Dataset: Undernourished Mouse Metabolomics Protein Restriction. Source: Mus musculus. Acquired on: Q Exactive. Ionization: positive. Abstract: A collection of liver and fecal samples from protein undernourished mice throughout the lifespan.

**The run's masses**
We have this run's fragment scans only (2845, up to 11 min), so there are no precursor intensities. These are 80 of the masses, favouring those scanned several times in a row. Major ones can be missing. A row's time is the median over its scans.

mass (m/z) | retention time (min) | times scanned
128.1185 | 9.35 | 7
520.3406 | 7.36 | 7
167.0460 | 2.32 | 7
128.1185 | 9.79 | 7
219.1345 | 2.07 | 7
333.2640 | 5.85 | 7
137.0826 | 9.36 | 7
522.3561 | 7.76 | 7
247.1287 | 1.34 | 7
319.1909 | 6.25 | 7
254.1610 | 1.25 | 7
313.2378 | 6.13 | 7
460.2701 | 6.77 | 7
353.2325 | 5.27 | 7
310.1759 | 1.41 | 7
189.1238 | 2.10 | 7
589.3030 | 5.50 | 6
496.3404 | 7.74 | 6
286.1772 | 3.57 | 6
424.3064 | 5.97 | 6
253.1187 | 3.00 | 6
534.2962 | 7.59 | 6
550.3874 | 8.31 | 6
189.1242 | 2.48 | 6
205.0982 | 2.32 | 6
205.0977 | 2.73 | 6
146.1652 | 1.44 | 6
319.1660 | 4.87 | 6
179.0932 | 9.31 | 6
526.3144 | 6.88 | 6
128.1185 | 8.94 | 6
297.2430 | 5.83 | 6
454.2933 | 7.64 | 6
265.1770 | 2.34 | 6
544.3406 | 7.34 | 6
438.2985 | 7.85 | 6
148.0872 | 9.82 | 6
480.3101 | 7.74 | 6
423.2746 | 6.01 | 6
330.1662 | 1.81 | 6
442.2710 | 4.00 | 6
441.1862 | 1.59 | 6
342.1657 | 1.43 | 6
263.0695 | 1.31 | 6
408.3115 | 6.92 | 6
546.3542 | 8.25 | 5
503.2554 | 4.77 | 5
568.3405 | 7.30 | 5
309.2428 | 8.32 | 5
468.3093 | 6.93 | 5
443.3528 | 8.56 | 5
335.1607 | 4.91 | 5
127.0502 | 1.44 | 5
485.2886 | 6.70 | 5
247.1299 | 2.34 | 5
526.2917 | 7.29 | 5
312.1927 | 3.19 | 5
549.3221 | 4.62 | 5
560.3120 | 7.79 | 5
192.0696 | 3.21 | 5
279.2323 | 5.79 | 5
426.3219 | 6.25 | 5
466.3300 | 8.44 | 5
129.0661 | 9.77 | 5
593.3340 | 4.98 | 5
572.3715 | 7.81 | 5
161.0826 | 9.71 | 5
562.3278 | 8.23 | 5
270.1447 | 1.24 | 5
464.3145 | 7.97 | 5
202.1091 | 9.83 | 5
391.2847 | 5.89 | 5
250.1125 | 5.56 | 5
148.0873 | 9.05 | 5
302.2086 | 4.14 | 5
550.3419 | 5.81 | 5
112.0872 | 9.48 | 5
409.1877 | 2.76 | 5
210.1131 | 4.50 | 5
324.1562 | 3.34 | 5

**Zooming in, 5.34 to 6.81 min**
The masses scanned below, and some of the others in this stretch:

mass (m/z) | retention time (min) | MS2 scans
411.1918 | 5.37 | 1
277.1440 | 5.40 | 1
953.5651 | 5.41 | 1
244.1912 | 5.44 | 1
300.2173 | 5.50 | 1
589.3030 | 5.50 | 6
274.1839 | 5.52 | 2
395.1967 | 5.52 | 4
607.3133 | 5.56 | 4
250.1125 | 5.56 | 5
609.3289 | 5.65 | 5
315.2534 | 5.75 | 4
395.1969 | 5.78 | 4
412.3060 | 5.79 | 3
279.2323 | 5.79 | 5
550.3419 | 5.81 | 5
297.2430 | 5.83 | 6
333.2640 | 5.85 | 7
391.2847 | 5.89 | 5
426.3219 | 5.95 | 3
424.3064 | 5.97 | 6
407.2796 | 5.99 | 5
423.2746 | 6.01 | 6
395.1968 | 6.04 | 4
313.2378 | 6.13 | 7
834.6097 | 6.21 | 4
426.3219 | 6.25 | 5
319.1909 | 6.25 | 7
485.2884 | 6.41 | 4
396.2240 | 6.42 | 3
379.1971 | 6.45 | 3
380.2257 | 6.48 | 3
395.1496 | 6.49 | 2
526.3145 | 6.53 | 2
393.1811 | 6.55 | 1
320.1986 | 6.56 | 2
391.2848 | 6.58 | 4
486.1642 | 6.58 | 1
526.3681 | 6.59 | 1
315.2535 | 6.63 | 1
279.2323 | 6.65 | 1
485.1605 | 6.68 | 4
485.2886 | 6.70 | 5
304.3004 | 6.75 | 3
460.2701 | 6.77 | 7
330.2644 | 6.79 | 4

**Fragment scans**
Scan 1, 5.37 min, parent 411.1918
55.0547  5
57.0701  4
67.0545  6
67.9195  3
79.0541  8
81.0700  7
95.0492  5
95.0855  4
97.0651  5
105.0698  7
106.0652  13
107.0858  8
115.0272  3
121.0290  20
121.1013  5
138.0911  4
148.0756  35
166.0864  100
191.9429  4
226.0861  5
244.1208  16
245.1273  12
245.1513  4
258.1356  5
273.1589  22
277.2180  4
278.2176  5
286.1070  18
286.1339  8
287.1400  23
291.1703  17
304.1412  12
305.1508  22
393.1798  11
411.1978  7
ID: Tentative composition C23H27N2O5+.
Peak formulas, by exact mass: m/z 55.0547 C4H7+; m/z 67.0545 C5H7+; m/z 79.0541 C6H7+; m/z 81.0700 C6H9+; m/z 95.0492 C6H7O+; m/z 95.0855 C7H11+; m/z 97.0651 C6H9O+; m/z 105.0698 C8H9+; m/z 106.0652 C7H8N+; m/z 107.0858 C8H11+; m/z 121.0290 C7H5O2+; m/z 121.1013 C9H13+; m/z 148.0756 C9H10NO+; m/z 166.0864 C9H12NO2+; m/z 226.0861 C14H12NO2+; m/z 244.1208 C14H16N2O2+•; m/z 273.1589 C16H21N2O2+; m/z 286.1070 C16H16NO4+; m/z 287.1400 C16H19N2O3+; m/z 291.1703 C16H23N2O3+; m/z 304.1412 C16H20N2O4+•; m/z 305.1508 C16H21N2O4+; m/z 393.1798 C23H25N2O4+ (H2O lost)

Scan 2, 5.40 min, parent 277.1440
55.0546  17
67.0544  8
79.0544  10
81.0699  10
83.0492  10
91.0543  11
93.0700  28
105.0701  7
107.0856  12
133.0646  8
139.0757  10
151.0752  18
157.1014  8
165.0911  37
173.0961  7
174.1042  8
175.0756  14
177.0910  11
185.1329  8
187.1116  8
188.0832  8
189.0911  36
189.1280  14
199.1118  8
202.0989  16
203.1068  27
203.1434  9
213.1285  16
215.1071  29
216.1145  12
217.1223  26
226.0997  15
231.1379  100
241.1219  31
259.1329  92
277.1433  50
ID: Ion C16H21O4+, likely [M+H]+ of C16H20O4; structure open.
Structure candidates, most likely first: CC1=C(C)C(=O)C(CCC2(C)CCC(=O)O2)=C(C)C1=O as [M+H]+ 0.21; CC(=CCC1=C(C)C(=O)C(C)=C(C)C1=O)CCC(=O)O as [M+H]+ 0.16; Tocopheronic acid, CC1=C(C)C(=O)C(CCC(C)(O)CCC(=O)O)=C(C)C1=O as [M+H-H2O]+ 0.07; something else 0.56
Peak formulas, by exact mass: m/z 55.0546 C4H7+; m/z 67.0544 C5H7+; m/z 79.0544 C6H7+; m/z 81.0699 C6H9+; m/z 83.0492 C5H7O+; m/z 91.0543 C7H7+; m/z 93.0700 C7H9+; m/z 105.0701 C8H9+; m/z 107.0856 C8H11+; m/z 133.0646 C9H9O+; m/z 139.0757 C8H11O2+; m/z 151.0752 C9H11O2+; m/z 157.1014 C12H13+; m/z 165.0911 C10H13O2+; m/z 173.0961 C12H13O+; m/z 175.0756 C11H11O2+; m/z 177.0910 C11H13O2+; m/z 185.1329 C14H17+ (C2H4O4 lost); m/z 187.1116 C13H15O+ (C3H6O3 lost); m/z 189.0911 C12H13O2+ (C4H8O2 lost); m/z 189.1280 C13H17O+ (C3H4O3 lost); m/z 199.1118 C14H15O+ (C2H6O3 lost); m/z 202.0989 C13H14O2+•; m/z 203.1068 C13H15O2+ (C3H6O2 lost); m/z 203.1434 C14H19O+ (C2H2O3 lost); m/z 213.1285 C15H17O+ (CH2O2 + H2O lost); m/z 215.1071 C14H15O2+ (C2H6O2 lost); m/z 216.1145 C14H16O2+•; m/z 217.1223 C14H17O2+ (C2H4O2 lost); m/z 226.0997 C15H14O2+•; m/z 231.1379 C15H19O2+ (CH2O2 lost); m/z 241.1219 C16H17O2+ (2 H2O lost); m/z 259.1329 C16H19O3+ (H2O lost); m/z 277.1433 C16H21O4+ precursor

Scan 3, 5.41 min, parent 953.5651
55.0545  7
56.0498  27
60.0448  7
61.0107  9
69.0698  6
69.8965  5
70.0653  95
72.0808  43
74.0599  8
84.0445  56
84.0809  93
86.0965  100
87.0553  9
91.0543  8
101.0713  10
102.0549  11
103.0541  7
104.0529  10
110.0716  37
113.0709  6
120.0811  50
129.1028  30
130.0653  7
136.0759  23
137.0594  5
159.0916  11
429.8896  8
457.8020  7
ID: By mass alone: 159.0916 C10H11N2+, 136.0759 C8H10NO+, 130.0653 C9H8N+, 129.1028 C6H13N2O+, 120.0811 C8H10N+, 113.0709 C5H9N2O+, 110.0716 C5H8N3+, 103.0541 C8H7+, 102.0549 C4H8NO2+, 101.0713 C4H9N2O+, 91.0543 C7H7+, 87.0553 C3H7N2O+, 86.0965 C5H12N+, 84.0809 C5H10N+, 84.0445 C4H6NO+, 74.0599 C3H8NO+, 72.0808 C4H10N+, 70.0653 C4H8N+, 69.0698 C5H9+, 60.0448 C2H6NO+, 56.0498 C3H6N+, 55.0545 C4H7+.

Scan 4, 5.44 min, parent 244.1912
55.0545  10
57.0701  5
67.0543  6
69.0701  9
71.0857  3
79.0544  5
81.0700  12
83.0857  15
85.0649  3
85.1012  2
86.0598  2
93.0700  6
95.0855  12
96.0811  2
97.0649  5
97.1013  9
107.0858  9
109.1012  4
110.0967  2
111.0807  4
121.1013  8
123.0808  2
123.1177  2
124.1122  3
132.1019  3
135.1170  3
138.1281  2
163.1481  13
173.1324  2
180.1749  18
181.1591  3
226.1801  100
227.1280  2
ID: Ion C13H26NO3+, likely [M+H]+ of C13H25NO3; structure open. Likely class: Fatty Acyls.
Structure candidates for C13H25NO3 [M+H]+, most likely first: 13-amino-13-oxotridecanoic acid, NC(=O)CCCCCCCCCCCC(=O)O (in silico) 0.21; something else 0.79
Peak formulas, by exact mass: m/z 55.0545 C4H7+; m/z 57.0701 C4H9+; m/z 67.0543 C5H7+; m/z 69.0701 C5H9+; m/z 79.0544 C6H7+; m/z 81.0700 C6H9+; m/z 83.0857 C6H11+; m/z 93.0700 C7H9+; m/z 95.0855 C7H11+; m/z 97.0649 C6H9O+; m/z 97.1013 C7H13+; m/z 107.0858 C8H11+; m/z 109.1012 C8H13+; m/z 121.1013 C9H13+; m/z 163.1481 C12H19+; m/z 180.1749 C12H22N+ (CH2O2 + H2O lost); m/z 226.1801 C13H24NO2+ (H2O lost)

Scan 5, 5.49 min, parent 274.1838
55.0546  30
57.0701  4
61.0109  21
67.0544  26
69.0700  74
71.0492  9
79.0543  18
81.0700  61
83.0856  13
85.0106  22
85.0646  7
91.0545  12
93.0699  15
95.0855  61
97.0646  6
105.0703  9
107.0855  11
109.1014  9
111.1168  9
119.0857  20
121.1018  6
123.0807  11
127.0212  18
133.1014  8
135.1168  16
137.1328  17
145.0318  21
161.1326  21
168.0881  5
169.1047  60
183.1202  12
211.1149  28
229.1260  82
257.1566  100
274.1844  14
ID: Ion formula C14H28NO2S+; adduct and structure open.
Peak formulas, by exact mass: m/z 55.0546 C4H7+; m/z 57.0701 C4H9+; m/z 61.0109 C2H5S+; m/z 67.0544 C5H7+; m/z 69.0700 C5H9+; m/z 71.0492 C4H7O+; m/z 79.0543 C6H7+; m/z 81.0700 C6H9+; m/z 83.0856 C6H11+; m/z 85.0106 C4H5S+; m/z 85.0646 C5H9O+; m/z 91.0545 C7H7+; m/z 93.0699 C7H9+; m/z 95.0855 C7H11+; m/z 97.0646 C6H9O+; m/z 105.0703 C8H9+; m/z 107.0855 C8H11+; m/z 109.1014 C8H13+; m/z 111.1168 C8H15+; m/z 119.0857 C9H11+; m/z 121.1018 C9H13+; m/z 123.0807 C8H11O+; m/z 127.0212 C6H7OS+; m/z 133.1014 C10H13+; m/z 135.1168 C10H15+; m/z 137.1328 C10H17+; m/z 145.0318 C6H9O2S+; m/z 161.1326 C12H17+; m/z 169.1047 C10H17S+; m/z 183.1202 C11H19S+ (C3H9NO2 lost); m/z 211.1149 C12H19OS+; m/z 229.1260 C12H21O2S+ (C2H7N lost); m/z 257.1566 C14H25O2S+ (NH3 lost); m/z 274.1844 C14H28NO2S+ precursor

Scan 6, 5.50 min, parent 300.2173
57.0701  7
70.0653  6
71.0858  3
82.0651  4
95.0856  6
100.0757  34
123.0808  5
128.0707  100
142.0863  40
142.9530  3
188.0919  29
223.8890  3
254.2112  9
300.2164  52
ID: Ion C16H30NO4+, likely [M+H]+ of C16H29NO4; structure open. Likely class: Carboxylic acids and derivatives.
Structure candidates for C16H29NO4 [M+H]+, most likely first: 4-(2-ethylhexoxy)-4-oxo-2-pyrrolidin-1-ylbutanoic acid, CCCCC(CC)COC(=O)CC(C(=O)O)N1CCCC1 0.22; CCCCC(CC)COC(=O)CCN1CCCC1C(=O)O (in silico) 0.08; something else 0.70
Peak formulas, by exact mass: m/z 57.0701 C4H9+; m/z 70.0653 C4H8N+; m/z 82.0651 C5H8N+; m/z 95.0856 C7H11+; m/z 100.0757 C5H10NO+; m/z 123.0808 C8H11O+; m/z 128.0707 C6H10NO2+; m/z 142.0863 C7H12NO2+; m/z 188.0919 C8H14NO4+; m/z 254.2112 C15H28NO2+ (CH2O2 lost); m/z 300.2164 C16H30NO4+ precursor

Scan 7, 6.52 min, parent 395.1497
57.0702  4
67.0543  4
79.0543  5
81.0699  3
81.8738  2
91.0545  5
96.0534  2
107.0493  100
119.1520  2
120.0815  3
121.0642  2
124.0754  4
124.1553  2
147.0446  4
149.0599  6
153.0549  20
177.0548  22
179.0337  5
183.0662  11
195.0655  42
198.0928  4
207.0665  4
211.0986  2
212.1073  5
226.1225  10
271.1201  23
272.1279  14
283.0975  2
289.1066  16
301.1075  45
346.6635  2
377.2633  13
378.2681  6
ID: Tentatively COc1cc(O)c(Cc2ccccc2O)c(O)c1C(=O)CCc1ccc(O)cc1 (C23H22O6, [M+H]+). Likely class: Diarylheptanoids.
Structure candidates for C23H22O6 [M+H]+, most likely first: COc1cc(O)c(Cc2ccccc2O)c(O)c1C(=O)CCc1ccc(O)cc1 0.59; something else 0.41
Peak formulas, by exact mass: m/z 79.0543 C6H7+; m/z 91.0545 C7H7+; m/z 107.0493 C7H7O+; m/z 149.0599 C9H9O2+; m/z 153.0549 C8H9O3+; m/z 177.0548 C10H9O3+; m/z 179.0337 C9H7O4+; m/z 183.0662 C9H11O4+; m/z 195.0655 C10H11O4+; m/z 289.1066 C16H17O5+; m/z 301.1075 C17H17O5+ (C6H6O lost)

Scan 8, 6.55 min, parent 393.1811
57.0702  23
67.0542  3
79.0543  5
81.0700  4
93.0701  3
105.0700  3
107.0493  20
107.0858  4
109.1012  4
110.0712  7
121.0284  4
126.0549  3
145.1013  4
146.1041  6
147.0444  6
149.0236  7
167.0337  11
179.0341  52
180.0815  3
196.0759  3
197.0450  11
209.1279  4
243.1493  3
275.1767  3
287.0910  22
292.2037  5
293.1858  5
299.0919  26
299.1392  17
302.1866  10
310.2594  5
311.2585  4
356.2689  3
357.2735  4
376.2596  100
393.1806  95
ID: Tentative composition C23H25N2O4+. A better scan would help confirm this.

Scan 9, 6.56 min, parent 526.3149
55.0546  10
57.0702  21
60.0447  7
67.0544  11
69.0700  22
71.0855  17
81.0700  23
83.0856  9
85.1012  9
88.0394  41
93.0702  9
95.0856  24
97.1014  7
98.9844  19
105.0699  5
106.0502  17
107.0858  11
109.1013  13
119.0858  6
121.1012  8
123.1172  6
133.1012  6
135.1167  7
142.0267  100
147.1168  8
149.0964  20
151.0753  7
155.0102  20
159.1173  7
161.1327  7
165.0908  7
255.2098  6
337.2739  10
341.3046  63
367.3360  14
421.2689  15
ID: A weak lead: LPS 18:0, C24H48NO9P, [M+H]+.
Peak formulas, by exact mass: m/z 55.0546 C4H7+; m/z 57.0702 C4H9+; m/z 60.0447 C2H6NO+; m/z 67.0544 C5H7+; m/z 69.0700 C5H9+; m/z 71.0855 C5H11+; m/z 81.0700 C6H9+; m/z 83.0856 C6H11+; m/z 85.1012 C6H13+; m/z 88.0394 C3H6NO2+; m/z 93.0702 C7H9+; m/z 95.0856 C7H11+; m/z 97.1014 C7H13+; m/z 98.9844 H4O4P+; m/z 105.0699 C8H9+; m/z 106.0502 C3H8NO3+; m/z 107.0858 C8H11+; m/z 109.1013 C8H13+; m/z 119.0858 C9H11+; m/z 121.1012 C9H13+; m/z 123.1172 C9H15+; m/z 133.1012 C10H13+; m/z 135.1167 C10H15+; m/z 142.0267 C2H9NO4P+; m/z 147.1168 C11H15+; m/z 149.0964 C10H13O+; m/z 151.0753 C9H11O2+; m/z 155.0102 C3H8O5P+; m/z 159.1173 C12H15+; m/z 161.1327 C12H17+; m/z 165.0908 C10H13O2+; m/z 337.2739 C21H37O3+; m/z 341.3046 C21H41O3+

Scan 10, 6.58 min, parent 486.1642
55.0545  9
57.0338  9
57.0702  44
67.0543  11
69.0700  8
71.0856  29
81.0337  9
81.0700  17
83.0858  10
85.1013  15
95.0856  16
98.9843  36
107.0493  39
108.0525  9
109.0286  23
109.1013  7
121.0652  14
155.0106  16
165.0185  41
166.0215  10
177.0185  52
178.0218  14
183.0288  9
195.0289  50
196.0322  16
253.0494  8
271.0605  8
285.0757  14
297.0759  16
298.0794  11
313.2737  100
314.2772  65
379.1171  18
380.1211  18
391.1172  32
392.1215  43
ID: Ion C29H25O7+, likely [M+H]+ of C29H24O7; structure open. What was isolated is the M+1 isotope of that ion.

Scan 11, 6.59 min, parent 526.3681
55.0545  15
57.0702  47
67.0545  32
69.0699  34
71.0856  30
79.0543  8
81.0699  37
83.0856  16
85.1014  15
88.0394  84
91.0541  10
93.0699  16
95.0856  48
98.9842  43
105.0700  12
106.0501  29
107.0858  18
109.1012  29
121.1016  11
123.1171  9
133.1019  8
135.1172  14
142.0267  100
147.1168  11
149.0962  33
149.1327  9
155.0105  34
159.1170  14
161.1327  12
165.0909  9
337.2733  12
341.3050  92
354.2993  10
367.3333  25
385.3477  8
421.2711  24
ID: By mass alone: 161.1327 C12H17+, 159.1170 C12H15+, 149.1327 C11H17+, 149.0962 C10H13O+, 147.1168 C11H15+, 135.1172 C10H15+, 133.1019 C10H13+, 123.1171 C9H15+, 121.1016 C9H13+, 109.1012 C8H13+, 107.0858 C8H11+, 106.0501 C3H8NO3+, 105.0700 C8H9+, 95.0856 C7H11+, 93.0699 C7H9+, 91.0541 C7H7+, 88.0394 C3H6NO2+, 85.1014 C6H13+, 83.0856 C6H11+, 81.0699 C6H9+, 79.0543 C6H7+, 71.0856 C5H11+, 69.0699 C5H9+, 67.0545 C5H7+, 57.0702 C4H9+, 55.0545 C4H7+.

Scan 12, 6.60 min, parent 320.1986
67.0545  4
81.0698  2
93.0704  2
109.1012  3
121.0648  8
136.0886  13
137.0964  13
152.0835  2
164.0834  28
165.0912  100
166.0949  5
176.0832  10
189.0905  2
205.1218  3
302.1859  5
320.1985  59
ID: Formula candidates: C15H31NO4P+ 0.62; C17H26N3O3+ 0.36. If right, neutral C15H30NO4P, [M+H]+. Assuming C15H31NO4P+: assigned ions: 137.0964 C9H13O+, 121.0648 C8H9O+, 67.0545 C5H7+.

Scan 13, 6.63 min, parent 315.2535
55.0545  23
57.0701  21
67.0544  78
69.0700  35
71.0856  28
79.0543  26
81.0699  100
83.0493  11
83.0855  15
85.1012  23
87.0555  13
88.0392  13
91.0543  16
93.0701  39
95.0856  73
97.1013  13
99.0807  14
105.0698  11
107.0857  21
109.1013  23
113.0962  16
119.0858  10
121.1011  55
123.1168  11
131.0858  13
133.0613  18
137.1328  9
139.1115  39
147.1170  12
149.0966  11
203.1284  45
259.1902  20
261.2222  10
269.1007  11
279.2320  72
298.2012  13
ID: A weak lead: FA 18:1;O2, C18H34O4, [M+H]+.
Peak formulas, by exact mass: m/z 55.0545 C4H7+; m/z 57.0701 C4H9+; m/z 67.0544 C5H7+; m/z 69.0700 C5H9+; m/z 71.0856 C5H11+; m/z 79.0543 C6H7+; m/z 81.0699 C6H9+; m/z 83.0493 C5H7O+; m/z 83.0855 C6H11+; m/z 85.1012 C6H13+; m/z 91.0543 C7H7+; m/z 93.0701 C7H9+; m/z 95.0856 C7H11+; m/z 97.1013 C7H13+; m/z 99.0807 C6H11O+; m/z 105.0698 C8H9+; m/z 107.0857 C8H11+; m/z 109.1013 C8H13+; m/z 113.0962 C7H13O+; m/z 119.0858 C9H11+; m/z 121.1011 C9H13+; m/z 123.1168 C9H15+; m/z 131.0858 C10H11+; m/z 137.1328 C10H17+; m/z 139.1115 C9H15O+; m/z 147.1170 C11H15+; m/z 149.0966 C10H13O+; m/z 203.1284 C10H19O4+; m/z 259.1902 C14H27O4+ (C4H8 lost); m/z 261.2222 C18H29O+ (3 H2O lost); m/z 279.2320 C18H31O2+ (2 H2O lost)

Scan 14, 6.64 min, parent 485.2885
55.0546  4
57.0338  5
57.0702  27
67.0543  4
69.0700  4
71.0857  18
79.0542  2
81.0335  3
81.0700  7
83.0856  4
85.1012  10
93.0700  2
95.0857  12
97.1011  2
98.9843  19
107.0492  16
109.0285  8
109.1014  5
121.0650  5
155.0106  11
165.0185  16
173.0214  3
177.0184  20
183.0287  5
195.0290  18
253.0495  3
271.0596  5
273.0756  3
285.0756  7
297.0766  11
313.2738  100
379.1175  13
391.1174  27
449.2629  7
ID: A weak lead: LPG 16:0, C22H45O9P, [M+H]+.
Peak formulas, by exact mass: m/z 55.0546 C4H7+; m/z 57.0338 C3H5O+; m/z 57.0702 C4H9+; m/z 67.0543 C5H7+; m/z 71.0857 C5H11+; m/z 81.0700 C6H9+; m/z 83.0856 C6H11+; m/z 85.1012 C6H13+; m/z 95.0857 C7H11+; m/z 98.9843 H4O4P+; m/z 107.0492 C7H7O+; m/z 109.0285 C6H5O2+; m/z 109.1014 C8H13+; m/z 121.0650 C8H9O+; m/z 155.0106 C3H8O5P+; m/z 165.0185 C8H5O4+; m/z 177.0184 C9H5O4+; m/z 183.0287 C8H7O5+; m/z 195.0290 C9H7O5+; m/z 313.2738 C19H37O3+

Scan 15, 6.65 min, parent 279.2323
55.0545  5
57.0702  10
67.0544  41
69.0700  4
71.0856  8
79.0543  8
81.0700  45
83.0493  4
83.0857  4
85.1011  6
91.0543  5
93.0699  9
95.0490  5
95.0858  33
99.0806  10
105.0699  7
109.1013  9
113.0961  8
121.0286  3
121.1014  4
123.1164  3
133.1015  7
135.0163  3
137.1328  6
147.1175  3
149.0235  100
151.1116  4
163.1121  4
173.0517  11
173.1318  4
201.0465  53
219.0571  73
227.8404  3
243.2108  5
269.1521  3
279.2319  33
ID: Elutes with scan 13, and the two masses fit one molecule, C18H34O4, as [M+H]+ there and [M+H-2H2O]+ here. That would make the ion C18H31O2+.

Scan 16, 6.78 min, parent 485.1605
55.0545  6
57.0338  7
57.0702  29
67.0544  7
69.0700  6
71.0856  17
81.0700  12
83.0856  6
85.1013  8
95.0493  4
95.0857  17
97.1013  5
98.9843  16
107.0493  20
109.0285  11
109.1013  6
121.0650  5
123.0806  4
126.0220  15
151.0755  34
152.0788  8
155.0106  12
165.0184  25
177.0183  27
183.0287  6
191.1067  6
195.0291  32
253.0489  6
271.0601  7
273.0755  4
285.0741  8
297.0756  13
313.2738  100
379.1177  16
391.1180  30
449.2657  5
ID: Ion C29H25O7+, likely [M+H]+ of C29H24O7; structure open. Likely class: Diarylheptanoids.
Peak formulas, by exact mass: m/z 55.0545 C4H7+; m/z 57.0338 C3H5O+; m/z 57.0702 C4H9+; m/z 67.0544 C5H7+; m/z 69.0700 C5H9+; m/z 71.0856 C5H11+; m/z 81.0700 C6H9+; m/z 83.0856 C6H11+; m/z 85.1013 C6H13+; m/z 95.0493 C6H7O+; m/z 95.0857 C7H11+; m/z 97.1013 C7H13+; m/z 107.0493 C7H7O+; m/z 109.0285 C6H5O2+; m/z 109.1013 C8H13+; m/z 121.0650 C8H9O+; m/z 151.0755 C9H11O2+; m/z 165.0184 C8H5O4+; m/z 177.0183 C9H5O4+; m/z 183.0287 C8H7O5+; m/z 191.1067 C12H15O2+; m/z 195.0291 C9H7O5+; m/z 253.0489 C15H9O4+; m/z 271.0601 C15H11O5+; m/z 273.0755 C15H13O5+; m/z 297.0756 C17H13O5+; m/z 379.1177 C22H19O6+; m/z 391.1180 C23H19O6+ (C6H6O lost)

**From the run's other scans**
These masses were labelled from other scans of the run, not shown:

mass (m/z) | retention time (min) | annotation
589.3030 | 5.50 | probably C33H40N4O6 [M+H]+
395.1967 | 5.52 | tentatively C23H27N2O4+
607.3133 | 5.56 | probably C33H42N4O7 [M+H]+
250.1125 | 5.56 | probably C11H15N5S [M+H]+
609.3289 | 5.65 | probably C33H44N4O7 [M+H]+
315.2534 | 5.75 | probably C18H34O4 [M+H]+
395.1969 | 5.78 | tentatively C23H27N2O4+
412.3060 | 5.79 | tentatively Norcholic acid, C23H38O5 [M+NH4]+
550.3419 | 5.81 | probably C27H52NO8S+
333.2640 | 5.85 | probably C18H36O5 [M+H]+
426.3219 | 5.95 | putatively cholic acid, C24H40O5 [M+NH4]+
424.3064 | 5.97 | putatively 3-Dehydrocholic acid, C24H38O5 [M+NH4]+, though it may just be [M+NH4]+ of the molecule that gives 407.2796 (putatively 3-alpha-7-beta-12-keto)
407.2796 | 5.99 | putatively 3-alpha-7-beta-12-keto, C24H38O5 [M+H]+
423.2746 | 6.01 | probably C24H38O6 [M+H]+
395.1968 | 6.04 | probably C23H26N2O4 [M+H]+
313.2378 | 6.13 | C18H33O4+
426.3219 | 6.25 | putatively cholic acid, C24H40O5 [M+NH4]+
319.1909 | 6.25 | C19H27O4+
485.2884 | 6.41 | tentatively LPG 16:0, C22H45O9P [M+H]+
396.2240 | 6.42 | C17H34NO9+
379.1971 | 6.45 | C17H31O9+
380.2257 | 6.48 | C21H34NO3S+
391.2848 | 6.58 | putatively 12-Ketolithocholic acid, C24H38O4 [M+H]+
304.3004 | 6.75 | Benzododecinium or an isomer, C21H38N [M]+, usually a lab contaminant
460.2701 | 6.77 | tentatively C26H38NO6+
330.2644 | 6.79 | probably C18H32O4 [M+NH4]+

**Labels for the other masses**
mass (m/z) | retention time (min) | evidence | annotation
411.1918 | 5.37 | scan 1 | tentatively C23H27N2O5+
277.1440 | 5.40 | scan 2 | probably C16H20O4 [M+H]+
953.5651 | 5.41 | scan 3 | unknown
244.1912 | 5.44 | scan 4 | probably C13H25NO3 [M+H]+
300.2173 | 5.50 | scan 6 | probably C16H29NO4 [M+H]+
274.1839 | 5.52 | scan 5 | C14H28NO2S+
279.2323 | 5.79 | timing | probably [M+H-2H2O]+ of the molecule that gives 315.2534 (C18H34O4)
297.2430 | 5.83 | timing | probably [M+H-H2O]+ of the molecule that gives 315.2534 (C18H34O4)
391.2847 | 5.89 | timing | probably [M+H-H2O]+ of the molecule that gives 426.3219 (putatively cholic acid)
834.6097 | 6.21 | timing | probably [2M+NH4]+ of the molecule that gives 426.3219 (putatively cholic acid)
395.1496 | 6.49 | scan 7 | tentatively COc1cc(O)c(Cc2ccccc2O)c(O)c1C(=O)CCc1ccc(O)cc1, C23H22O6 [M+H]+
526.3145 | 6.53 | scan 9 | tentatively LPS 18:0, C24H48NO9P [M+H]+
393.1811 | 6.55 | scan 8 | tentatively C23H25N2O4+
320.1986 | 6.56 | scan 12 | unknown
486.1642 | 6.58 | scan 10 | perhaps an isotope peak of C29H25O7+
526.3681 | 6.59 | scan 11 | unknown
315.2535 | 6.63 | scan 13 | tentatively FA 18:1;O2, C18H34O4 [M+H]+
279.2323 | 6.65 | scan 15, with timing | probably [M+H-2H2O]+ of the molecule that gives 315.2535 (tentatively FA 18:1;O2)
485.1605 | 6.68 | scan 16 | probably C29H24O7 [M+H]+
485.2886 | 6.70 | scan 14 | tentatively LPG 16:0, C22H45O9P [M+H]+

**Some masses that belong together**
- At 5.75 min, 3 masses probably come from one molecule, C18H34O4: 315.2534 [M+H]+, 297.2430 [M+H-H2O]+ and 279.2323 [M+H-2H2O]+.
- At 5.95 min, 2 masses probably come from one molecule, putatively cholic acid (C24H40O5): 426.3219 [M+NH4]+ and 391.2847 [M+H-H2O]+.
- At 6.25 min, 2 masses probably come from one molecule, putatively cholic acid (C24H40O5): 426.3219 [M+NH4]+ and 834.6097 [2M+NH4]+.
- At 6.63 min, 2 masses probably come from one molecule, tentatively FA 18:1;O2 (C18H34O4): 315.2535 [M+H]+ and 279.2323 [M+H-2H2O]+.